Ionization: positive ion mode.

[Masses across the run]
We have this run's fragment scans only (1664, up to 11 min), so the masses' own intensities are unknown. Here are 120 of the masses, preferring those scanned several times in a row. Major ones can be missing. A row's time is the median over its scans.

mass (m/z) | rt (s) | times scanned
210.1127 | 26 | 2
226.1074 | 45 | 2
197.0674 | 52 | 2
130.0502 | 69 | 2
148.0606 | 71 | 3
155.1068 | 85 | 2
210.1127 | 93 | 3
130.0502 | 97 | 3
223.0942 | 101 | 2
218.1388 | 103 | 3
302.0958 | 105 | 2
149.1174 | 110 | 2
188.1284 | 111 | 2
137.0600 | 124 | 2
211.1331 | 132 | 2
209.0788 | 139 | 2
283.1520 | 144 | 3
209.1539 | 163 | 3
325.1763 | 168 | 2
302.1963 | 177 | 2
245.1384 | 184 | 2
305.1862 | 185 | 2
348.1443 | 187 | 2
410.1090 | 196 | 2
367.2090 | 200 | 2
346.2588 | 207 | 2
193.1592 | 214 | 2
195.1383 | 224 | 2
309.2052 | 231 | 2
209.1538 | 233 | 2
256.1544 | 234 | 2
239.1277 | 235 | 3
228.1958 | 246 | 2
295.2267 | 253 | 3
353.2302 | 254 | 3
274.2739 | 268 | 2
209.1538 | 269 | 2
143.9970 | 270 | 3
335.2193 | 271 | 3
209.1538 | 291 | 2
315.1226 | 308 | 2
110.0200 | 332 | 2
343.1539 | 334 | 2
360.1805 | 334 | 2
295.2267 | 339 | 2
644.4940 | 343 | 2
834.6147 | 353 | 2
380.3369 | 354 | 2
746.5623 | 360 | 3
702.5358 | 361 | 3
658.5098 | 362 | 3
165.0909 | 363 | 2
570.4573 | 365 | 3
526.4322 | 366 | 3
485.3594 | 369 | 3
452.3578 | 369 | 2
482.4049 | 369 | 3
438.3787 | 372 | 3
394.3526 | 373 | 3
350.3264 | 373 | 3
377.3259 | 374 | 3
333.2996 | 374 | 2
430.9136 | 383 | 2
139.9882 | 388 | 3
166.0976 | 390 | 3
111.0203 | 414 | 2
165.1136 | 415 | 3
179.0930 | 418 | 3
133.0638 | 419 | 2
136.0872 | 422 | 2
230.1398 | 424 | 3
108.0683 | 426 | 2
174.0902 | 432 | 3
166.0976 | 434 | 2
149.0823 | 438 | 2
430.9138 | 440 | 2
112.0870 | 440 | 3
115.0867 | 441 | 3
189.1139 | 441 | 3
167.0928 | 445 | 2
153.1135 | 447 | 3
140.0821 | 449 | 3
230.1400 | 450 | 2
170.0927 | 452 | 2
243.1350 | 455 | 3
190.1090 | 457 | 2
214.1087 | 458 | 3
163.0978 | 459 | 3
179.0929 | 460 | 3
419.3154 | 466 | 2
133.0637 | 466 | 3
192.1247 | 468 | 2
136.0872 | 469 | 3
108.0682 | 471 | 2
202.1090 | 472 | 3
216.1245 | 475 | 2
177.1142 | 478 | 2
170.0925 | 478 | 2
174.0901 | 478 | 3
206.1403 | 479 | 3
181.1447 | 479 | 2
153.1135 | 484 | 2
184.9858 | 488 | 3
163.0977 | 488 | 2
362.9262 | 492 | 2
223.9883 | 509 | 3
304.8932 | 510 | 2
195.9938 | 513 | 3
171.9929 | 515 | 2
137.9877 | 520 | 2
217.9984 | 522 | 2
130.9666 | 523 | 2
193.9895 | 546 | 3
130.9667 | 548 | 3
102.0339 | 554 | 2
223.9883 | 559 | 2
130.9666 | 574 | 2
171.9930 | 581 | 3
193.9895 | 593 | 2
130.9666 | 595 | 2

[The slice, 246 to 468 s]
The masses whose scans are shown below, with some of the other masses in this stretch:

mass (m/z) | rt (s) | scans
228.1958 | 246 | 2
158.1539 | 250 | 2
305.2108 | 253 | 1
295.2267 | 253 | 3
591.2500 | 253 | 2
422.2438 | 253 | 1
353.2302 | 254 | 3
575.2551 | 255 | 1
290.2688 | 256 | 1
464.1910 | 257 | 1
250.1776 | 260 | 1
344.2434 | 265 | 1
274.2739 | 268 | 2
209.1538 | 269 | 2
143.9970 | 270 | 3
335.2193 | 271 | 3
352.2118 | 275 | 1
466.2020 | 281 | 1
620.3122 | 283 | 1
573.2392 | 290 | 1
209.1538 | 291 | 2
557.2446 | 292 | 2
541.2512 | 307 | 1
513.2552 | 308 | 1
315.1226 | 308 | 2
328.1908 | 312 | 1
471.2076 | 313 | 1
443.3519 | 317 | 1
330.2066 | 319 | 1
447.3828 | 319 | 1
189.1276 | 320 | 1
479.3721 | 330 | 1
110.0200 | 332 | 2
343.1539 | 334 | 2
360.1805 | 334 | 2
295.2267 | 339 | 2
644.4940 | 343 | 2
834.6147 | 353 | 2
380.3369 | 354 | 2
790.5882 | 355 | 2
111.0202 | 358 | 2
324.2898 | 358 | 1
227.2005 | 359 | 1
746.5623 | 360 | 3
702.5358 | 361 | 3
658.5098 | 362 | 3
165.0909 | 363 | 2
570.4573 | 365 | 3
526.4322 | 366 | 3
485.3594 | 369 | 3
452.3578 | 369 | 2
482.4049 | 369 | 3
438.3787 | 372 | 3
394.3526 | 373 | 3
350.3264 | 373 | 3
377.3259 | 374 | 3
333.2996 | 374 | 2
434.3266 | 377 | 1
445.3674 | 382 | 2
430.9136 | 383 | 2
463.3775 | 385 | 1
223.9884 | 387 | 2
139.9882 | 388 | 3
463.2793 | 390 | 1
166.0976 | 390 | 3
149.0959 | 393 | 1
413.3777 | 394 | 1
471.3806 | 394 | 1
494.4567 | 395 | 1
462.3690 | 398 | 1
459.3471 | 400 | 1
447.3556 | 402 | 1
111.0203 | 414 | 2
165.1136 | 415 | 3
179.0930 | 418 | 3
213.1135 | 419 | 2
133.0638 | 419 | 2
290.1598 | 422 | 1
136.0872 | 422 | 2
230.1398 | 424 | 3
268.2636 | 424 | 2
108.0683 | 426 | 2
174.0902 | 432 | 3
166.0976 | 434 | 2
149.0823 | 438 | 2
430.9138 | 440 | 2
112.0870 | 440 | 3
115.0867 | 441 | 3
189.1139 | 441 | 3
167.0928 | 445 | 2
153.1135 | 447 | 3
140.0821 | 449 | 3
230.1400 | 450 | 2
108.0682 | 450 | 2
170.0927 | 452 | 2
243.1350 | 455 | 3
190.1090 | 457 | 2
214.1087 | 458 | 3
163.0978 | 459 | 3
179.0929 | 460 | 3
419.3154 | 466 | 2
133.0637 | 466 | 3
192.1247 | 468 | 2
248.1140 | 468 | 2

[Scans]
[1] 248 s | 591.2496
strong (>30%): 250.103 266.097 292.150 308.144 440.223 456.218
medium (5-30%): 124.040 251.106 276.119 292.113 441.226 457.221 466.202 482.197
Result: C33H36FN2O7+; most likely C33H35FN2O7 as [M+H]+. No structure assigned.
Assigned peaks:
  292.150 = C20H19FN+
  276.119 = C19H15FN+
  250.103 = C17H13FN+

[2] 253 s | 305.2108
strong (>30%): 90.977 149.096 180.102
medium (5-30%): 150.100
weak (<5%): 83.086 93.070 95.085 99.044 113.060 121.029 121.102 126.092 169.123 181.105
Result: C19H29O3+; most likely C19H28O3 as [M+H]+. No structure assigned.
Assigned peaks:
  149.096 = C10H13O+
  121.029 = C7H5O2+
  113.060 = C6H9O2+
  99.044 = C5H7O2+
  83.086 = C6H11+
Candidates for C19H28O3 [M+H]+, with the chance of each:
  Cc1cc(C)c2c(c1C)OC(C)(CCCC(C)C(=O)O)CC2 (in silico) 0.15
  other 0.85

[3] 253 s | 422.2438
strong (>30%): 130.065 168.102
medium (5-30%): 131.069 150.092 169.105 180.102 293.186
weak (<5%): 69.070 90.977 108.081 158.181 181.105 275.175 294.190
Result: C25H32N3O3+; most likely C25H31N3O3 as [M+H]+. No structure assigned.
Assigned peaks:
  293.186 = C16H25N2O3+
  275.175 = C16H23N2O2+
  180.102 = C10H14NO2+
  168.102 = C9H14NO2+
  150.092 = C9H12NO+
  130.065 = C9H8N+
  108.081 = C7H10N+

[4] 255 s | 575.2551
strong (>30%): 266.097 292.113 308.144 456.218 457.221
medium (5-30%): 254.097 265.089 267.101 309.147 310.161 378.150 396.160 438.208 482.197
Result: C33H36FN2O6+; most likely C33H35FN2O6 as [M+H]+. No structure assigned.
Assigned peaks:
  310.161 = C20H21FNO+

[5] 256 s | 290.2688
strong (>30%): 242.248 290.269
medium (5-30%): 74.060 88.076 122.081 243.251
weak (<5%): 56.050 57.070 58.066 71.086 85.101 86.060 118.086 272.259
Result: Ion formula C16H36NO3+; adduct and structure open. Likely class: Organonitrogen compounds.
Assigned peaks:
  290.269 = precursor
  272.259 = C16H34NO2+ (loss of H2O)
  242.248 = C15H32NO+ (loss of CH4O2)
  122.081 = C4H12NO3+
  118.086 = C5H12NO2+
  88.076 = C4H10NO+
  86.060 = C4H8NO+
  74.060 = C3H8NO+
  71.086 = C5H11+
  58.066 = C3H8N+
  57.070 = C4H9+
  56.050 = C3H6N+

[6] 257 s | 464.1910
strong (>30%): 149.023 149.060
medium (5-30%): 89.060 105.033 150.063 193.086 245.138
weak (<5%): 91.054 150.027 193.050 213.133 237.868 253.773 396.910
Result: C23H30NO9+; most likely C23H26O9 as [M+NH4]+. No structure assigned.
Assigned peaks:
  245.138 = C12H21O5+
  193.086 = C11H13O3+
  193.050 = C10H9O4+
  149.060 = C9H9O2+
  149.023 = C8H5O3+
  105.033 = C7H5O+
  89.060 = C4H9O2+
Candidates for C23H26O9 [M+NH4]+, with the chance of each:
  O=C(OCCOCCOC(=O)c1ccccc1C(=O)OCCOCCO)c1ccccc1 (in silico) 0.23
  other 0.77

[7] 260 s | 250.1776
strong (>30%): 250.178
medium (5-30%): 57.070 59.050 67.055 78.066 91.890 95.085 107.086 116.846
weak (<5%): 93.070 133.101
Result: Ion formula C13H25NNaO2+; adduct and structure open. Another ion of the same compound would help confirm this.
Assigned peaks:
  250.178 = precursor
  133.101 = C10H13+
  107.086 = C8H11+
  95.085 = C7H11+
  93.070 = C7H9+
  67.055 = C5H7+
  59.050 = C3H7O+
  57.070 = C4H9+

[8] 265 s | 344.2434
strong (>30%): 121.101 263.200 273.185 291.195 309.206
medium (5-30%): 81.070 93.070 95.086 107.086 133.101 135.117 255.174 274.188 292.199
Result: C18H34NO5+; most likely C18H30O5 as [M+NH4]+. No structure assigned.
Assigned peaks:
  309.206 = C18H29O4+ (loss of H2O + NH3)
  291.195 = C18H27O3+ (loss of 2 H2O + NH3)
  273.185 = C18H25O2+
  263.200 = C17H27O2+
  255.174 = C18H23O+
  135.117 = C10H15+
  133.101 = C10H13+
  121.101 = C9H13+
  107.086 = C8H11+
  95.086 = C7H11+
  93.070 = C7H9+
  81.070 = C6H9+

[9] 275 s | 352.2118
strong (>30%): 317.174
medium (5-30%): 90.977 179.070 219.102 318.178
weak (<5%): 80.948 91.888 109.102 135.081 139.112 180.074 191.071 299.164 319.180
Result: C19H30NO5+; most likely C19H26O5 as [M+NH4]+. No structure assigned.
Assigned peaks:
  317.174 = C19H25O4+ (loss of H2O + NH3)
  299.164 = C19H23O3+ (loss of 2 H2O + NH3)
  219.102 = C13H15O3+
  179.070 = C10H11O3+

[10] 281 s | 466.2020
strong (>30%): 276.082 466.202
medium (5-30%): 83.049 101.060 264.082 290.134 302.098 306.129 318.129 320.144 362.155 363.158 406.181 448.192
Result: C27H29FNO5+; most likely C27H28FNO5 as [M+H]+. No structure assigned.
Assigned peaks:
  466.202 = precursor
  448.192 = C27H27FNO4+ (loss of H2O)
  406.181 = C25H25FNO3+ (loss of C2H4O2)
  320.144 = C21H19FNO+
  306.129 = C20H17FNO+
  302.098 = C20H13FNO+
  290.134 = C20H17FN+
  276.082 = C18H11FNO+
  264.082 = C17H11FNO+
  101.060 = C5H9O2+
  83.049 = C5H7O+
Candidates, with the chance of each:
  CC(C)c1c(C(=O)O)c(-c2ccccc2)c(-c2ccc(F)cc2)n1CCC1CC(O)CC(=O)O1 as [M+H]+ 0.08
  CC(C)n1c(CCC2CC(O)CC(=O)O2)c(-c2ccc(F)cc2)c(-c2ccccc2)c1C(=O)O as [M+H]+ 0.07
  CC(C)c1c2c(c(-c3ccc(F)cc3)n1CCC(O)CC(O)CC(=O)O)-c1ccccc1C2=O as [M+H]+ (in silico) 0.07
  CC(C)c1c(C(=O)O)c(-c2ccccc2)c(-c2ccc(F)cc2)n1CCC(O)CC(O)CC(=O)O as [M+H-H2O]+ 0.04
  other 0.74

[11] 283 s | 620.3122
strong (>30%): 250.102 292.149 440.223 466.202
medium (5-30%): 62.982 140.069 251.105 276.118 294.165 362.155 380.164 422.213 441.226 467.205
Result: C35H43FN3O6+; most likely C35H39FN2O6 as [M+NH4]+. No structure assigned.
Assigned peaks:
  466.202 = C27H29FNO5+
  380.164 = C26H22NO2+
  362.155 = C23H21FNO2+
  294.165 = C20H21FN+
  292.149 = C20H19FN+
  250.102 = C17H13FN+
Candidates for C35H39FN2O6 [M+NH4]+, with the chance of each:
  CC(C)c1c(C(=O)Nc2ccc(CCO)cc2)c(-c2ccccc2)c(-c2ccc(F)cc2)n1CCC(O)CC(O)CC(=O)O 0.29
  CCOc1ccc(NC(=O)c2c(-c3ccccc3)c(-c3ccc(F)cc3)n(CCC(O)CC(O)CC(=O)O)c2C(C)C)cc1 0.22
  CC(C)c1c(C(=O)Nc2ccc(C(C)O)cc2)c(-c2ccccc2)c(-c2ccc(F)cc2)n1CCC(O)CC(O)CC(=O)O 0.10
  other 0.39

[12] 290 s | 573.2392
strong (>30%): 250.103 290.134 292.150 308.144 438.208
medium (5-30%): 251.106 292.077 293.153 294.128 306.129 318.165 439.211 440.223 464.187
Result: C33H34FN2O6+; most likely C33H33FN2O6 as [M+H]+. No structure assigned. Likely class: Pyrroles.
Assigned peaks:
  318.165 = C22H21FN+
  294.128 = C22H16N+
  292.150 = C20H19FN+
  290.134 = C20H17FN+
  250.103 = C17H13FN+

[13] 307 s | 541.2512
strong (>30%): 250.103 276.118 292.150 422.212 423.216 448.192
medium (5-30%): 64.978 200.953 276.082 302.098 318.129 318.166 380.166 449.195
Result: Ion formula C33H34FN2O4+; adduct and structure open.
Assigned peaks:
  318.166 = C22H21FN+
  292.150 = C20H19FN+
  276.118 = C19H15FN+
  276.082 = C18H11FNO+
  250.103 = C17H13FN+

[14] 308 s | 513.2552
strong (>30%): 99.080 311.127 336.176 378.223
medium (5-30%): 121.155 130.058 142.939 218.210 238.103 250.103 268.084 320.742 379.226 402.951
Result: By mass alone: 99.080 C6H11O+.

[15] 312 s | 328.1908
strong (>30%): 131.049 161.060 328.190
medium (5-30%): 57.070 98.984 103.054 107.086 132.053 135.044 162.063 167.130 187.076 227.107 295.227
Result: Ion formula C20H26NO3+; adduct and structure open. Likely class: Benzodioxoles.
Assigned peaks:
  328.190 = precursor
  227.107 = C15H15O2+
  187.076 = C12H11O2+
  161.060 = C10H9O2+
  135.044 = C8H7O2+
  131.049 = C9H7O+
  107.086 = C8H11+
  103.054 = C8H7+
  57.070 = C4H9+

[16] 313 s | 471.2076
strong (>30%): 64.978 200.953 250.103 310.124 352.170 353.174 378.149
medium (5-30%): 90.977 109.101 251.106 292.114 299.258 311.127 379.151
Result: C29H28FN2O3+; most likely C29H27FN2O3 as [M+H]+. No structure assigned.
Assigned peaks:
  292.114 = C19H15FNO+
  250.103 = C17H13FN+
  109.101 = C8H13+
Candidates for C29H27FN2O3 [M+H]+, with the chance of each:
  CC(C)c1c(C(=O)Nc2ccccc2)c(-c2ccccc2)c(-c2ccc(F)cc2)n1CCC(=O)O (in silico) 0.19
  other 0.81

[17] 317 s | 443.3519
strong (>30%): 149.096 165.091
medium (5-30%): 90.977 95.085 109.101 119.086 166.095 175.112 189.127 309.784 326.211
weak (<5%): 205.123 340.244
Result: C29H47O3+; most likely C29H46O3 as [M+H]+. No structure assigned. Likely class: Prenol lipids.
Assigned peaks:
  205.123 = C13H17O2+
  189.127 = C13H17O+
  175.112 = C12H15O+
  165.091 = C10H13O2+
  149.096 = C10H13O+
  119.086 = C9H11+
  109.101 = C8H13+
  95.085 = C7H11+
Candidates, with the chance of each:
  13'-carboxy-alpha-tocopherol, Cc1c(C)c2c(c(C)c1O)CCC(C)(CCCC(C)CCCC(C)CCCC(C)C(=O)O)O2 as [M+H-H2O]+ 0.09
  CC(C)=CCCC(C)=CCCC(C)=CCCC(C)(O)CCc1c(C)c(C)c(O)c(O)c1C as [M+H]+ 0.06
  CC(C)=CCCC(C)=CCCC(C)=CCCC(C)(O)CCc1c(C)c(O)c(C)c(C)c1O as [M+H]+ 0.06
  CC(C)=CCCC(C)=CCCC(C)=CCCC(C)(O)CCc1c(C)c(C)c(C)c(O)c1O as [M+H]+ 0.05
  other 0.74

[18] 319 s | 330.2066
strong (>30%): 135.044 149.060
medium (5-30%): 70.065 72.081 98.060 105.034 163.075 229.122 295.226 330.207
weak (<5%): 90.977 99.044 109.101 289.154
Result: C20H28NO3+; most likely C20H27NO3 as [M+H]+. No structure assigned.
Assigned peaks:
  330.207 = precursor
  229.122 = C15H17O2+
  163.075 = C10H11O2+
  149.060 = C9H9O2+
  135.044 = C8H7O2+
  109.101 = C8H13+
  105.034 = C7H5O+
  98.060 = C5H8NO+
  72.081 = C4H10N+
  70.065 = C4H8N+
Candidates for C20H27NO3 [M+H]+, with the chance of each:
  Piperamide-C9:1, O=C(CCCCCCC=Cc1ccc2c(c1)OCO2)N1CCCC1 0.30
  CC(C)CNC(=O)C=CCCCC=CCc1ccc2c(c1)OCO2 0.05
  other 0.65

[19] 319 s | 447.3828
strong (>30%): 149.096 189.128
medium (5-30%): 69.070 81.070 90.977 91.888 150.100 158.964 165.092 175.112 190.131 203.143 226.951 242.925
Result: C29H51O3+; most likely C29H50O3 as [M+H]+. No structure assigned.
Assigned peaks:
  203.143 = C14H19O+
  189.128 = C13H17O+
  175.112 = C12H15O+
  165.092 = C10H13O2+
  149.096 = C10H13O+
  81.070 = C6H9+
  69.070 = C5H9+
Candidates for C29H50O3 [M+H]+, with the chance of each:
  13-hydroxy-alpha-tocopherol, Cc1c(C)c2c(c(C)c1O)CCC(C)(CCCC(C)CCCC(C)CCCC(C)CO)O2 0.07
  Cc1c(C)c2c(c(C)c1O)CCC(C)(CCCC(C)CCCC(C)CCCC(C)(C)O)O2 0.05
  Tocopherylquinone, CC1=C(C)C(=O)C(CCC(C)(O)CCCC(C)CCCC(C)CCCC(C)C)=C(C)C1=O 0.03
  other 0.85

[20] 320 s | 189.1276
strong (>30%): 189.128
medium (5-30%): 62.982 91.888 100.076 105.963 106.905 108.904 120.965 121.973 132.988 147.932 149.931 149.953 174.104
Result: Tentative composition C13H17O+. The call may need more than this one scan.

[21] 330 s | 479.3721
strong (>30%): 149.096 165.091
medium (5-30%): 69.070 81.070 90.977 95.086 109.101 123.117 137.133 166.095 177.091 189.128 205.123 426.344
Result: C29H51O5+; most likely C29H50O5 as [M+H]+. No structure assigned.
Assigned peaks:
  205.123 = C13H17O2+
  189.128 = C13H17O+
  177.091 = C11H13O2+
  165.091 = C10H13O2+
  149.096 = C10H13O+
  137.133 = C10H17+
  123.117 = C9H15+
  109.101 = C8H13+
  95.086 = C7H11+
  81.070 = C6H9+
  69.070 = C5H9+

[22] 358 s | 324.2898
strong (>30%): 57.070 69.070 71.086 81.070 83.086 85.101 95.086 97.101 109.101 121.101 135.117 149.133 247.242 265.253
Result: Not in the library, but it fragments like FA 18:1 amide offset by +42.0106 = +C2H2O. So [M+H]+ of C20H37NO2. Suggests an acetyl group added. Treat the relationship as a lead only.
Assigned peaks:
  265.253 = C18H33O+ (loss of C2H5NO)
  247.242 = C18H31+ (loss of C2H7NO2)
  149.133 = C11H17+
  135.117 = C10H15+
  121.101 = C9H13+
  109.101 = C8H13+
  97.101 = C7H13+
  95.086 = C7H11+
  85.101 = C6H13+
  83.086 = C6H11+
  81.070 = C6H9+
  71.086 = C5H11+
  69.070 = C5H9+
  57.070 = C4H9+

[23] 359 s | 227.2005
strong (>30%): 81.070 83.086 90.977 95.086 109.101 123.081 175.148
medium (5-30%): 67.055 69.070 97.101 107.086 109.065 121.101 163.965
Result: C14H27O2+; most likely C14H26O2 as [M+H]+. No structure assigned.
Assigned peaks:
  175.148 = C13H19+
  123.081 = C8H11O+
  121.101 = C9H13+
  109.101 = C8H13+
  109.065 = C7H9O+
  107.086 = C8H11+
  97.101 = C7H13+
  95.086 = C7H11+
  83.086 = C6H11+
  81.070 = C6H9+
  69.070 = C5H9+
  67.055 = C5H7+

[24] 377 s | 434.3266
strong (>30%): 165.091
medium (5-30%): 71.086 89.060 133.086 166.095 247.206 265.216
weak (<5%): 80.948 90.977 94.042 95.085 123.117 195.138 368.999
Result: C26H44NO4+; most likely C26H40O4 as [M+NH4]+. No structure assigned.
Assigned peaks:
  265.216 = C17H29O2+
  247.206 = C17H27O+
  195.138 = C12H19O2+
  165.091 = C10H13O2+
  71.086 = C5H11+
Candidates for C26H40O4 [M+NH4]+, with the chance of each:
  CC(=CCCCCC(C)C(=O)O)CCCC1(C)CCc2c(C)c(O)c(C)c(C)c2O1 0.14
  Cc1c(C)c2c(c(C)c1OCC(=O)O)CCC(C)(C=CCC(C)CCCC(C)C)O2 0.04
  CC(=CCCC1(C)CCc2c(C)c(O)c(C)c(C)c2O1)CCCC(C)CCC(=O)O (in silico) 0.03
  other 0.79

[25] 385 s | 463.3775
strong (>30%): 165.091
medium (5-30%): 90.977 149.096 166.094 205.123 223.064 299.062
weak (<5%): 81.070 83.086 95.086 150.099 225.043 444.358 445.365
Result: C29H51O4+; most likely C29H50O4 as [M+H]+. No structure assigned.
Assigned peaks:
  205.123 = C13H17O2+
  165.091 = C10H13O2+
  149.096 = C10H13O+

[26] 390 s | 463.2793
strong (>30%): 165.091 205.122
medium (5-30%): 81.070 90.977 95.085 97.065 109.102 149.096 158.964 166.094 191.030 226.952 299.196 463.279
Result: By mass alone: 149.096 C10H13O+, 109.102 C8H13+, 97.065 C6H9O+, 95.085 C7H11+, 81.070 C6H9+.

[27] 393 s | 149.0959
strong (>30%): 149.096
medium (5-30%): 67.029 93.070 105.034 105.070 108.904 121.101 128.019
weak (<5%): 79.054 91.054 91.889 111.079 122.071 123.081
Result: Tentative composition C10H13O+.
Assigned peaks:
  149.096 = precursor
  123.081 = C8H11O+ (loss of C2H2)
  121.101 = C9H13+ (loss of CO)
  105.070 = C8H9+ (loss of C2H4O)
  105.034 = C7H5O+ (loss of C3H8)
  93.070 = C7H9+ (loss of C3H4O)
  91.054 = C7H7+ (loss of C3H6O)
  79.054 = C6H7+ (loss of C4H6O)
Candidates for C10H12O [M+H]+, with the chance of each:
  Mesitaldehyde, Cc1cc(C)c(C=O)c(C)c1 0.14
  2,4,5-trimethylbenzaldehyde, Cc1cc(C)c(C=O)cc1C 0.03
  other 0.83

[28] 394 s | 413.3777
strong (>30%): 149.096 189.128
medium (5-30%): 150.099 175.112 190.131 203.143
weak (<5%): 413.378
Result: Ion formula C29H49O+; adduct and structure open.
Assigned peaks:
  413.378 = precursor
  203.143 = C14H19O+
  189.128 = C13H17O+
  175.112 = C12H15O+
  149.096 = C10H13O+

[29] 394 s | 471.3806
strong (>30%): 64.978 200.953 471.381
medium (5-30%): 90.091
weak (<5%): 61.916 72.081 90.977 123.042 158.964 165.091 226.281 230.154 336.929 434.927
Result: By mass alone: 90.091 C4H12NO+, 72.081 C4H10N+.

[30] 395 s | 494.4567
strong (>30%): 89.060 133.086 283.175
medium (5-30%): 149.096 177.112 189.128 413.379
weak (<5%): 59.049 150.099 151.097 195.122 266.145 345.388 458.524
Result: C31H60NO3+; most likely C31H56O3 as [M+NH4]+. No structure assigned.
Assigned peaks:
  413.379 = C29H49O+
  189.128 = C13H17O+
  149.096 = C10H13O+

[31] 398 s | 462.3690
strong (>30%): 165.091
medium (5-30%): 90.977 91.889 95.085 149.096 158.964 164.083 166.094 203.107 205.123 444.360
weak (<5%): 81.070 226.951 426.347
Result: C27H48N3O3+ fits the precursor's mass; [M+H]+ of C27H47N3O3. Structure not assigned.
Assigned peaks:
  444.360 = C27H46N3O2+ (loss of H2O)
  426.347 = C27H44N3O+ (loss of 2 H2O)
  205.123 = C13H17O2+
  203.107 = C13H15O2+
  165.091 = C10H13O2+
  164.083 = C10H12O2+•
  149.096 = C10H13O+
  95.085 = C7H11+
  81.070 = C6H9+

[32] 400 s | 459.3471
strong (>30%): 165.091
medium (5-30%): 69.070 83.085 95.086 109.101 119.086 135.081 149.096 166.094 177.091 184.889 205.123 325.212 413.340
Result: C29H47O4+; most likely C29H46O4 as [M+H]+. No structure assigned. Likely class: Prenol lipids.
Assigned peaks:
  205.123 = C13H17O2+
  177.091 = C11H13O2+
  165.091 = C10H13O2+
  149.096 = C10H13O+
  135.081 = C9H11O+
  119.086 = C9H11+
  109.101 = C8H13+
  95.086 = C7H11+
  83.085 = C6H11+
  69.070 = C5H9+
Candidates for C29H46O4 [M+H]+, with the chance of each:
  CC(=CCCC(C)CCCC(C)CCCC1(C)CCc2c(C)c(O)c(C)c(C)c2O1)C(=O)O (in silico) 0.13
  Cc1c(C)c2c(c(C=O)c1O)CCC(C)(C(=O)CCC(C)CCCC(C)CCCC(C)C)O2 0.12
  CCCC(Oc1c(C)c(C)c2c(c1C)CCC(C)(C=CCC(C)CCCC(C)C)O2)C(=O)O 0.03
  other 0.72

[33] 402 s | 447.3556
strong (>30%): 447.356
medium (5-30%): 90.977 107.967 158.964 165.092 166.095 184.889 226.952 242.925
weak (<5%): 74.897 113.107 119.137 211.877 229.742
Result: By mass alone: 165.092 C10H13O2+, 113.107 C6H13N2+.

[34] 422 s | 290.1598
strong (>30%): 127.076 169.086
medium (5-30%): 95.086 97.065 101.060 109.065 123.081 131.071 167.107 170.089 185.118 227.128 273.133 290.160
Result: Ion formula C13H24NO6+; adduct and structure open.
Assigned peaks:
  290.160 = precursor
  273.133 = C13H21O6+ (loss of NH3)
  227.128 = C12H19O4+ (loss of CH5NO2)
  185.118 = C10H17O3+
  169.086 = C9H13O3+
  167.107 = C10H15O2+
  131.071 = C6H11O3+
  127.076 = C7H11O2+
  123.081 = C8H11O+
  109.065 = C7H9O+
  101.060 = C5H9O2+
  97.065 = C6H9O+
  95.086 = C7H11+

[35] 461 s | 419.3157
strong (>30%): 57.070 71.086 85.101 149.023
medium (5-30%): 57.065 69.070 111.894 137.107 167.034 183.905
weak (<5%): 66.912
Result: Ion C26H43O4+; neutral C26H42O4, RDBE 6; structure open.
Assigned peaks:
  167.034 = C8H7O4+
  149.023 = C8H5O3+
  85.101 = C6H13+
  71.086 = C5H11+
  69.070 = C5H9+
  57.070 = C4H9+

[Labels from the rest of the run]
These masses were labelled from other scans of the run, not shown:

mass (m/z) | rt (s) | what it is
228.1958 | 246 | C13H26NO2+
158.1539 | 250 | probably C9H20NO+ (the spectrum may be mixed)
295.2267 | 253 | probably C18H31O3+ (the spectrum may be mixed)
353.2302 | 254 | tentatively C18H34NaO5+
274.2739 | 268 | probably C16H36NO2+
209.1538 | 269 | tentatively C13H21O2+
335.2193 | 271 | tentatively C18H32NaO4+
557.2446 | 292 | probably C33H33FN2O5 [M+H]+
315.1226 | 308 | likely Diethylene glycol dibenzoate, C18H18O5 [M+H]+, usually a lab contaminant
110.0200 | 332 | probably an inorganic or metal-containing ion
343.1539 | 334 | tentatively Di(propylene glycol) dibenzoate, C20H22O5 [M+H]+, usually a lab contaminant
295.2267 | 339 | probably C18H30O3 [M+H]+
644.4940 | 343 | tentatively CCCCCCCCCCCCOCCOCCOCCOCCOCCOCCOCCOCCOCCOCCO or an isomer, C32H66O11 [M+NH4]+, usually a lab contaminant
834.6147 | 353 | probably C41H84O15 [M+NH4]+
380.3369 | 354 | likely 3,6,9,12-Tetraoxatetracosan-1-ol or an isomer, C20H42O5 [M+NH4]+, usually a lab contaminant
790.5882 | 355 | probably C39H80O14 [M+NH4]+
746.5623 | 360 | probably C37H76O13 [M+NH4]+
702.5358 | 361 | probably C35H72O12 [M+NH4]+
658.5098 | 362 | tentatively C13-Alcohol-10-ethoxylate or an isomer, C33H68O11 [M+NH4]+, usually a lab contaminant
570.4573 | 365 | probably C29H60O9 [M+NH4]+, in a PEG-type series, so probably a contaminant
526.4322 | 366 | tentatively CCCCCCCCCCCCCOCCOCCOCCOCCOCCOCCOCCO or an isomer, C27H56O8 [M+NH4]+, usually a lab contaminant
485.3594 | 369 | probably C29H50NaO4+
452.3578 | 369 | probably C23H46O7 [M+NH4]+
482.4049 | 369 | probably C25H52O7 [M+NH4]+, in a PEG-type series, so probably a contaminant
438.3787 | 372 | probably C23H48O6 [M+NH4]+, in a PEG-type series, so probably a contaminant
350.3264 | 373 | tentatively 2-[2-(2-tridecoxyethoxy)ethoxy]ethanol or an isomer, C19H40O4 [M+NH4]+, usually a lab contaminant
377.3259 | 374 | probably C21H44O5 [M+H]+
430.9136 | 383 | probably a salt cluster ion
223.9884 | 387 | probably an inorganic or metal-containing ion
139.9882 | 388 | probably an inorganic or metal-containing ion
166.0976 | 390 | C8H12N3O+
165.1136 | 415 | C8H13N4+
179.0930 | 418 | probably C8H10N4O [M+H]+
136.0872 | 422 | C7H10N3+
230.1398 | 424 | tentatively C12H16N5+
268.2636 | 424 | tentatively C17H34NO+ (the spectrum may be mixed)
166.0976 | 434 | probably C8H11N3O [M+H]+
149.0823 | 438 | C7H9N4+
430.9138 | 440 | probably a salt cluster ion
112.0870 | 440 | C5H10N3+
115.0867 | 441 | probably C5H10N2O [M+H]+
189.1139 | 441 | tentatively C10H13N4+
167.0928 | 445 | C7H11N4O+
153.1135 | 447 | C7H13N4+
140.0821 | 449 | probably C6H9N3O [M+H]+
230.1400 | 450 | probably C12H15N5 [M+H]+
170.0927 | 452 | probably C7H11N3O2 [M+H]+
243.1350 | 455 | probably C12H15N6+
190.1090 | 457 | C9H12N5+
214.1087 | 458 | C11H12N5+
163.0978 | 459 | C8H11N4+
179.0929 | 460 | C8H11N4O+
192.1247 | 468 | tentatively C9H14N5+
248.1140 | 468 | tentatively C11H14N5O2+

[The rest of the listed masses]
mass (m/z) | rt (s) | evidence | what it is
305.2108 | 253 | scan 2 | probably C19H28O3 [M+H]+
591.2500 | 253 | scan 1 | probably C33H35FN2O7 [M+H]+
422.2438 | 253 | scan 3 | probably C25H31N3O3 [M+H]+
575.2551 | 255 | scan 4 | probably C33H35FN2O6 [M+H]+
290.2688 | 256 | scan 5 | C16H36NO3+
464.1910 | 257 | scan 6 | probably C23H26O9 [M+NH4]+
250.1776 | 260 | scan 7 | probably C13H25NNaO2+
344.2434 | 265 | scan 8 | probably C18H30O5 [M+NH4]+
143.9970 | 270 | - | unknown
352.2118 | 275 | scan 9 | probably C19H26O5 [M+NH4]+
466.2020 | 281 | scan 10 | probably C27H28FNO5 [M+H]+
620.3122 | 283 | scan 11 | probably C35H39FN2O6 [M+NH4]+
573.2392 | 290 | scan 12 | probably C33H33FN2O6 [M+H]+
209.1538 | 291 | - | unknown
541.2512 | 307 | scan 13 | C33H34FN2O4+
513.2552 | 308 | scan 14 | unknown
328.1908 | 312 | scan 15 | C20H26NO3+
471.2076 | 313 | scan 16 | probably C29H27FN2O3 [M+H]+
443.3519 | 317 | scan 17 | probably C29H46O3 [M+H]+
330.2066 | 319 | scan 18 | probably C20H27NO3 [M+H]+
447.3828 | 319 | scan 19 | probably C29H50O3 [M+H]+
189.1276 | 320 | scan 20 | tentatively C13H17O+
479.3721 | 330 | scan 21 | probably C29H50O5 [M+H]+
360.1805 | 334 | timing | probably [M+NH4]+ of the molecule that gives 343.1539 (tentatively Di(propylene glycol) dibenzoate), usually a lab contaminant
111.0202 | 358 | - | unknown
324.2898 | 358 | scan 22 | probably C20H37NO2 [M+H]+
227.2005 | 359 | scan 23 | probably C14H26O2 [M+H]+
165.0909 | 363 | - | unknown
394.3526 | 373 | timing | probably [M+NH4]+ of the molecule that gives 377.3259 (C21H44O5)
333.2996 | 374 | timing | probably [M+H]+ of the molecule that gives 350.3264 (tentatively 2-[2-(2-tridecoxyethoxy)ethoxy]ethanol or an isomer), usually a lab contaminant
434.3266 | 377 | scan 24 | probably C26H40O4 [M+NH4]+
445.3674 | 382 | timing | probably [M+H-H2O]+ of the molecule that gives 463.3775 (C29H50O4)
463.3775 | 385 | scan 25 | probably C29H50O4 [M+H]+
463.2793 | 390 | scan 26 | unknown
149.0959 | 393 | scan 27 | tentatively C10H13O+
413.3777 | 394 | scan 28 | C29H49O+
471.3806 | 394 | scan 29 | unknown
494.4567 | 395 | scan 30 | probably C31H56O3 [M+NH4]+
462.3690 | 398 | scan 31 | probably C27H47N3O3 [M+H]+
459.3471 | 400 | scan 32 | probably C29H46O4 [M+H]+
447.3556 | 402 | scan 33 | unknown
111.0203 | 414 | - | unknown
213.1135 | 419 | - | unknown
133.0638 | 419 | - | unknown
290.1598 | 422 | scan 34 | C13H24NO6+
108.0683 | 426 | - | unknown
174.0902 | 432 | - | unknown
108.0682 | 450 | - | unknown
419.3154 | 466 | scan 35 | C26H43O4+
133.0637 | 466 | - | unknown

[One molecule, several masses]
- At 334 s, 2 masses probably come from one molecule, tentatively Di(propylene glycol) dibenzoate (C20H22O5), usually a lab contaminant: 343.1539 [M+H]+ and 360.1805 [M+NH4]+.
- At 373 s, 2 masses probably come from one molecule, tentatively 2-[2-(2-tridecoxyethoxy)ethoxy]ethanol or an isomer (C19H40O4), usually a lab contaminant: 350.3264 [M+NH4]+ and 333.2996 [M+H]+.
- At 374 s, 2 masses probably come from one molecule, C21H44O5: 377.3259 [M+H]+ and 394.3526 [M+NH4]+.
- At 385 s, 2 masses probably come from one molecule, C29H50O4: 463.3775 [M+H]+ and 445.3674 [M+H-H2O]+.